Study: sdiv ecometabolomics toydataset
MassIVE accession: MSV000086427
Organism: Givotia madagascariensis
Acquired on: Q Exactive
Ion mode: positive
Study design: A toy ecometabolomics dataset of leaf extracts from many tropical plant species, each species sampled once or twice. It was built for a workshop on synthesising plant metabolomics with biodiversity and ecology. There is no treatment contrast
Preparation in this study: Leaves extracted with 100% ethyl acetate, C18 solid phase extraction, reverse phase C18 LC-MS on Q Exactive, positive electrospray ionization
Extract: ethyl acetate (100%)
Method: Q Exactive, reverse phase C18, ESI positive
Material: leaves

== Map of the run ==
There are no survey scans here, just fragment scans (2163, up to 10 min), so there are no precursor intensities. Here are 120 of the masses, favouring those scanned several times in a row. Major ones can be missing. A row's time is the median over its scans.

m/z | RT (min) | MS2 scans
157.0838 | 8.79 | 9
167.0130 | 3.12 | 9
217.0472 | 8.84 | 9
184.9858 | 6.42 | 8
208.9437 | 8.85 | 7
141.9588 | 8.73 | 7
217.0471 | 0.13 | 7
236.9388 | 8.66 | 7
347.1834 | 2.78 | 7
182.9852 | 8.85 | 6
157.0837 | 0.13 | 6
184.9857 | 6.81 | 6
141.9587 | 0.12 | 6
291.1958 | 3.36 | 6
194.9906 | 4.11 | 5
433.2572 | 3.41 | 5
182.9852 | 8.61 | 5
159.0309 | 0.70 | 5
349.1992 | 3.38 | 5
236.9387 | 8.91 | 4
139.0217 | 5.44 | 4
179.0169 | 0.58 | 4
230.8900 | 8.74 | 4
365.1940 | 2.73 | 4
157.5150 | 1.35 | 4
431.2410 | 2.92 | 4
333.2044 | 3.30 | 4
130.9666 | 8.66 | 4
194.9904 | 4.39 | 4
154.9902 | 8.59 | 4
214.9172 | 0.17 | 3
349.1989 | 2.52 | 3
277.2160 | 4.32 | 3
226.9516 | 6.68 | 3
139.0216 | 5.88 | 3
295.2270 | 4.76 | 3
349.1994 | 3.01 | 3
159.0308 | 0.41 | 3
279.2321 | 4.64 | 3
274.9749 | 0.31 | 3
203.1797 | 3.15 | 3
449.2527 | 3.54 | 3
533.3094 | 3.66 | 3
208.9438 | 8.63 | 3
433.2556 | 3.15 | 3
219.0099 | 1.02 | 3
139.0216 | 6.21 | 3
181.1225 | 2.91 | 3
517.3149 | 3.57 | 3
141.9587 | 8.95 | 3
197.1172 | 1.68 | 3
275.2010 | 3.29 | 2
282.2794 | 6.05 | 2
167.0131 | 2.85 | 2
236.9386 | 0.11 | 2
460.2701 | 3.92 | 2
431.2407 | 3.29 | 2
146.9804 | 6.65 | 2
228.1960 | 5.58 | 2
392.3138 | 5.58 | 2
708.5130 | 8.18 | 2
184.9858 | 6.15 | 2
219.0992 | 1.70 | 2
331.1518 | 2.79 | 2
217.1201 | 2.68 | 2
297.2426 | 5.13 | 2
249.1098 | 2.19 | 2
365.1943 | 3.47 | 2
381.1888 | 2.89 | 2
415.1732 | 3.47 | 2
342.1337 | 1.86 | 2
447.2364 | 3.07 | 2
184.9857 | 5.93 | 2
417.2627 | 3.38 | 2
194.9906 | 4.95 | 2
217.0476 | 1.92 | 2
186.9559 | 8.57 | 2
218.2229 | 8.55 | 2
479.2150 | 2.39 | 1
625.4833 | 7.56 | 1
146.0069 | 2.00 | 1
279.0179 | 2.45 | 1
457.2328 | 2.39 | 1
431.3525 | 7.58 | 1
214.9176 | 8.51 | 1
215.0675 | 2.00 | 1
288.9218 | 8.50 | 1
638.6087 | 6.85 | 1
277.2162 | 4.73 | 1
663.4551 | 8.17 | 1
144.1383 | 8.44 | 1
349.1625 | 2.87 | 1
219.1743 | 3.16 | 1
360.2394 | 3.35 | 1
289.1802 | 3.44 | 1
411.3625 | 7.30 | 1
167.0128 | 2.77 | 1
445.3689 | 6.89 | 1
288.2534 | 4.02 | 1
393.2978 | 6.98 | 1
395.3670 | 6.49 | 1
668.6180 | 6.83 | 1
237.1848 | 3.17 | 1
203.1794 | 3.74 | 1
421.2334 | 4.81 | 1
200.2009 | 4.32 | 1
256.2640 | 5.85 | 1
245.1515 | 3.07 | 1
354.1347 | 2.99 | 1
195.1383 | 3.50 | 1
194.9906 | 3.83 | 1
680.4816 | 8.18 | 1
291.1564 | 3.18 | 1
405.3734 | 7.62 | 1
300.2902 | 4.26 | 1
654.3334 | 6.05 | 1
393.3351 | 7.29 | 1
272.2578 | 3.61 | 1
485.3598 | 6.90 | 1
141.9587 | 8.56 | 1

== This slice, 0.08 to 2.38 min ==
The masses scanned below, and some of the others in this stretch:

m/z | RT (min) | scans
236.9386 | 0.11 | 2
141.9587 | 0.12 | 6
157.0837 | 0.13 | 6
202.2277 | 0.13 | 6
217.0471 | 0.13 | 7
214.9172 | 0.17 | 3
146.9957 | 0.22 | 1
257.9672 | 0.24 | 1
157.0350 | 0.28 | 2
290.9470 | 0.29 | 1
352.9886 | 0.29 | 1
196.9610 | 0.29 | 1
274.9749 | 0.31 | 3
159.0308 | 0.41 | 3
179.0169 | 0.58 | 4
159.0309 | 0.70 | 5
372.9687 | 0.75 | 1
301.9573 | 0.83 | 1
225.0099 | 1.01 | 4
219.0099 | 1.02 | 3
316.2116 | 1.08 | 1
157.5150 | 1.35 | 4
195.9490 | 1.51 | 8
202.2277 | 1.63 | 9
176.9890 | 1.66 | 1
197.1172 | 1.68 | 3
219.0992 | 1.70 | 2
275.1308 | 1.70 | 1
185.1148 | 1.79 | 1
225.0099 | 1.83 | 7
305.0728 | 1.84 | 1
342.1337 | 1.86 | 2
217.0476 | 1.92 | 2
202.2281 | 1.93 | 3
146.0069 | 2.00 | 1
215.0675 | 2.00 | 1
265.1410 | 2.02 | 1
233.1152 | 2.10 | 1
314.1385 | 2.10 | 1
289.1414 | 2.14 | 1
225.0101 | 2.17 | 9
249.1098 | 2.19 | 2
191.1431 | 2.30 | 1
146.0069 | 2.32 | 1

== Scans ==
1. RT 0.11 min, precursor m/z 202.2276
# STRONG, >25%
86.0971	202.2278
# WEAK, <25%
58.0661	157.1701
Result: Composition C11H28N3+; not identified further. (p = 1.00). Class: Organonitrogen compounds.
Chance of each structure for C11H27N3 [M+H]+:
- 2,6,10-Trimethyl-2,6,10-triazaundecane, CN(C)CCCN(C)CCCN(C)C: 0.37
- other: 0.63

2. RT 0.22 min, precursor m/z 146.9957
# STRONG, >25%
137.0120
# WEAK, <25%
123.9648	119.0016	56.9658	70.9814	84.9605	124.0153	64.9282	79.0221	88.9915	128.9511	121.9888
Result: Precursor loses CO to 119.0016. Tentative composition C5H4KN2O+. May be an in-source fragment. Much of the strong signal is not assigned to this ion.

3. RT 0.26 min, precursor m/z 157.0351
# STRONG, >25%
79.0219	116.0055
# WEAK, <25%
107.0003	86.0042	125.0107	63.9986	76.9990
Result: Composition C4H13O2S2+; not identified further. (p = 0.99)

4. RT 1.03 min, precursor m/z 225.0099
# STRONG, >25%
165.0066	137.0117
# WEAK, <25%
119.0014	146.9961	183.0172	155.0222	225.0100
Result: Tentative composition C7H10KN2O2S+. (p = 0.85)

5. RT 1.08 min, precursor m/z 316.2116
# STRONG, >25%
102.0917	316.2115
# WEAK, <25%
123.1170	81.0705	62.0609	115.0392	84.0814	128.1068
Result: Ion C16H30NO5+, likely [M+H]+ of C16H29NO5; structure open. (p = 0.90). Class: Fatty Acyls.
Chance of each structure for C16H29NO5 [M+H]+:
- COC(=O)CCC(=O)OCCN1C(C)(C)CC(O)CC1(C)C: 0.11
- CC1(C)CC(OC(=O)CCCC(=O)O)CC(C)(C)N1CCO (in silico): 0.03
- COC(=O)CCC(=O)OC1CC(C)(C)N(CCO)C(C)(C)C1 (in silico): 0.03
- other: 0.83

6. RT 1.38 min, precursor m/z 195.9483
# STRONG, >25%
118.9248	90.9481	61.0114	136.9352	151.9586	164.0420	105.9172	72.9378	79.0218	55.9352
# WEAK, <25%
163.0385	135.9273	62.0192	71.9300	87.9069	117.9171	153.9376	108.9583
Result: Likely inorganic or metal-containing ion. (p = 0.80)

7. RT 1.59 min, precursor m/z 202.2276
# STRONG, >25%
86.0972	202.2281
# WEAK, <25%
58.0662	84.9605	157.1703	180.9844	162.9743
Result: Composition C11H28N3+; not identified further. (p = 1.00). Class: Organonitrogen compounds.
Chance of each structure for C11H27N3 [M+H]+:
- 2,6,10-Trimethyl-2,6,10-triazaundecane, CN(C)CCCN(C)CCCN(C)C: 0.50
- other: 0.50

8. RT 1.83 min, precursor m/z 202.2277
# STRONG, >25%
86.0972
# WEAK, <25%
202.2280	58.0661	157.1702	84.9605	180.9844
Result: Composition C11H28N3+; not identified further. (p = 1.00). Class: Organonitrogen compounds.
Chance of each structure for C11H27N3 [M+H]+:
- 2,6,10-Trimethyl-2,6,10-triazaundecane, CN(C)CCCN(C)CCCN(C)C: 0.51
- other: 0.49

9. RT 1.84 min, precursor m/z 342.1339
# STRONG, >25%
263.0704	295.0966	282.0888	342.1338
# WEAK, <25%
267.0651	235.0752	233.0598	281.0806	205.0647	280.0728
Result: Composition C19H20NO5+; not identified further. (p = 1.00)

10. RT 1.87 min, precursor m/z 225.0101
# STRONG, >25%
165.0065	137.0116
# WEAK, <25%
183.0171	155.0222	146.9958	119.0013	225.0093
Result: Tentative composition C7H10KN2O2S+. (p = 0.85)

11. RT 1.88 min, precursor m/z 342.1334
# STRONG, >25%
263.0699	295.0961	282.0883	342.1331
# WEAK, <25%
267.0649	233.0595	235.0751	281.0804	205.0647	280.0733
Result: Formula candidates: C12H25NO8P+, score 0.27.

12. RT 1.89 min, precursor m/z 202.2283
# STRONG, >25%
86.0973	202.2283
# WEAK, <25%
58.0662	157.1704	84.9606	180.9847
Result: Composition C11H28N3+; not identified further. (p = 1.00). Class: Organonitrogen compounds.
Chance of each structure for C11H27N3 [M+H]+:
- 2,6,10-Trimethyl-2,6,10-triazaundecane, CN(C)CCCN(C)CCCN(C)C: 0.51
- other: 0.49

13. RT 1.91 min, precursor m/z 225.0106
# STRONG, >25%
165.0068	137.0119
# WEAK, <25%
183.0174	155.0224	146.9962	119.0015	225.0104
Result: Tentative composition C7H10KN2O2S+. (p = 0.85)

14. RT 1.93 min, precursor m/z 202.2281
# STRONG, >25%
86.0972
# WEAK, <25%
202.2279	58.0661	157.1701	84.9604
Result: Composition C11H28N3+; not identified further. (p = 1.00). Class: Organonitrogen compounds.
Chance of each structure for C11H27N3 [M+H]+:
- 2,6,10-Trimethyl-2,6,10-triazaundecane, CN(C)CCCN(C)CCCN(C)C: 0.51
- other: 0.49

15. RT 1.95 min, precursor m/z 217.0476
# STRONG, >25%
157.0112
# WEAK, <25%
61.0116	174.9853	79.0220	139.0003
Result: Formula candidates: C10H8F3O2+, score 0.11.

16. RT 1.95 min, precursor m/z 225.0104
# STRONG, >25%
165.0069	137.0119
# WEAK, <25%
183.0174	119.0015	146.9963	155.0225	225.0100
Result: Tentative composition C7H10KN2O2S+. (p = 0.85)

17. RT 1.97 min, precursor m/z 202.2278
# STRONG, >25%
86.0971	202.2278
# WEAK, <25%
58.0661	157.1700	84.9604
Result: Composition C11H28N3+; not identified further. (p = 1.00). Class: Organonitrogen compounds.
Chance of each structure for C11H27N3 [M+H]+:
- 2,6,10-Trimethyl-2,6,10-triazaundecane, CN(C)CCCN(C)CCCN(C)C: 0.51
- other: 0.49

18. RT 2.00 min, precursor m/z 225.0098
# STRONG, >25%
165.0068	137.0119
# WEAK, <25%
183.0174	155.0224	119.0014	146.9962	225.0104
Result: Tentative composition C7H10KN2O2S+. (p = 0.85)

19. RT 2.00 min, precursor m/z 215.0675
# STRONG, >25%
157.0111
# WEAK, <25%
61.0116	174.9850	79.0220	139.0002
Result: Tentative composition C11H12NaO3+. Another ion of the same compound would help confirm this. Much of the strong signal is not assigned to this ion.

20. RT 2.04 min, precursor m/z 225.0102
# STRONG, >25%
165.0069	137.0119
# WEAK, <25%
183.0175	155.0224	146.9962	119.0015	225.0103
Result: Tentative composition C7H10KN2O2S+. (p = 0.85)

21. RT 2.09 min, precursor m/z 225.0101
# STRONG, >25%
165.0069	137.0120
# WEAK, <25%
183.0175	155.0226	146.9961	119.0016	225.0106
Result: Tentative composition C7H10KN2O2S+. (p = 0.85)

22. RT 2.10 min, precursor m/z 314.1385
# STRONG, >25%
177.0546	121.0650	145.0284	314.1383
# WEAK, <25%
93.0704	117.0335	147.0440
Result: Level 2: feruloyltyramine | C18H19NO4 | [M+H]+ | COc1cc(C=CC(=O)NCCc2ccc(O)cc2)ccc1O. Class: Phenols.

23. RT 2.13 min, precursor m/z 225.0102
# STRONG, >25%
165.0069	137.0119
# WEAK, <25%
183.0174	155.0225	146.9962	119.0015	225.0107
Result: Tentative composition C7H10KN2O2S+. (p = 0.85)

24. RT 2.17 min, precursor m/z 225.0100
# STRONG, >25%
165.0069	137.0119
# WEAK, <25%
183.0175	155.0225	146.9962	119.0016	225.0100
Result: Tentative composition C7H10KN2O2S+. (p = 0.85)

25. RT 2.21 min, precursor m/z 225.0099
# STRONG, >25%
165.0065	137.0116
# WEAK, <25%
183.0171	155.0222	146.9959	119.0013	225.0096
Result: Tentative composition C7H10KN2O2S+. (p = 0.85)

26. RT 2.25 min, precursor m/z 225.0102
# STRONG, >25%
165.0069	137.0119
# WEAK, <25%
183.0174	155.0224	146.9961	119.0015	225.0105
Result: Tentative composition C7H10KN2O2S+. (p = 0.85)

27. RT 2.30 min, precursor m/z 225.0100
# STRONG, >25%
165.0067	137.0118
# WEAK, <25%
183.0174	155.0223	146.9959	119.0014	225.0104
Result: Tentative composition C7H10KN2O2S+. (p = 0.85)

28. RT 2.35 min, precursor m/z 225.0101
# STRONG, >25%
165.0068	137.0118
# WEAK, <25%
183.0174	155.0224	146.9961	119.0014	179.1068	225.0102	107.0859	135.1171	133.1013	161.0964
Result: Tentative composition C7H10KN2O2S+. (p = 0.85)

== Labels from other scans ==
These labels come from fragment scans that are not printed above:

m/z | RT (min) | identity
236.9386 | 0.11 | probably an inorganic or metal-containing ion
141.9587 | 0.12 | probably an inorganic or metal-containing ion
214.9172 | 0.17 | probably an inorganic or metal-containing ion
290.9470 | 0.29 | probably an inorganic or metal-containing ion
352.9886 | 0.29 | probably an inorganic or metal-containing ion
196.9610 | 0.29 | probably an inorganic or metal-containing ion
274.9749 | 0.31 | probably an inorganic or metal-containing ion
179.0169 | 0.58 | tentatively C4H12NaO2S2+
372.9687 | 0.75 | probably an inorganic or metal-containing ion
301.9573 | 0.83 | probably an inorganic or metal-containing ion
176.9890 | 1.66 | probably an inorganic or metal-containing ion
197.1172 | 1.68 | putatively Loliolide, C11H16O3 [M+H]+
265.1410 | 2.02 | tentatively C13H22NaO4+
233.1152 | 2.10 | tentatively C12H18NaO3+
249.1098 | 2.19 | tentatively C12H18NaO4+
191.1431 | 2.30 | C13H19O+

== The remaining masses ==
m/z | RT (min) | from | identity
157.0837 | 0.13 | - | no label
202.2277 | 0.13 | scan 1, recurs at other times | C11H28N3+ (perhaps background, or a peak's tail)
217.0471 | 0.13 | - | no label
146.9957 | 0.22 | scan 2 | tentatively C5H4KN2O+ (the spectrum may be mixed)
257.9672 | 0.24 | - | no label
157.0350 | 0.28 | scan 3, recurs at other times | C4H13O2S2+ (perhaps background, or a peak's tail)
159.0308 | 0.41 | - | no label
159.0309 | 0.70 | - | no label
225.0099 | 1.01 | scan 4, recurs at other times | tentatively C7H10KN2O2S+ (perhaps background, or a peak's tail)
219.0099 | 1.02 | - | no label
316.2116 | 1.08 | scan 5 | probably C16H29NO5 [M+H]+
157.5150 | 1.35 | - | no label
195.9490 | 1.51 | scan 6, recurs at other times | probably an inorganic or metal-containing ion (perhaps background, or a peak's tail)
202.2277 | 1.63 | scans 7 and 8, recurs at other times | C11H28N3+ (perhaps background, or a peak's tail)
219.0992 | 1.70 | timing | probably [M+Na]+ of the molecule that gives 197.1172 (putatively Loliolide)
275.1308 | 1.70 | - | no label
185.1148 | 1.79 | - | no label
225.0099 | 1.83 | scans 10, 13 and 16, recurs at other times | tentatively C7H10KN2O2S+ (perhaps background, or a peak's tail)
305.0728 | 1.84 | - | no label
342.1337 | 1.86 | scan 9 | C19H20NO5+
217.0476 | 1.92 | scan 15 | no label
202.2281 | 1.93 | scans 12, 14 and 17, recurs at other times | C11H28N3+ (perhaps background, or a peak's tail)
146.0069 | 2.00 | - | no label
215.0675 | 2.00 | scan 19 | tentatively C11H12NaO3+ (the spectrum may be mixed)
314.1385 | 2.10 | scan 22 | putatively feruloyltyramine, C18H19NO4 [M+H]+
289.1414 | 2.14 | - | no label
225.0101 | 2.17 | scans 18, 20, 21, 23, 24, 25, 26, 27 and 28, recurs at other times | tentatively C7H10KN2O2S+ (perhaps background, or a peak's tail)
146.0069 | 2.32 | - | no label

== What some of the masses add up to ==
- At 1.68 min, 2 masses probably come from one molecule, putatively Loliolide (C11H16O3): 197.1172 [M+H]+ and 219.0992 [M+Na]+.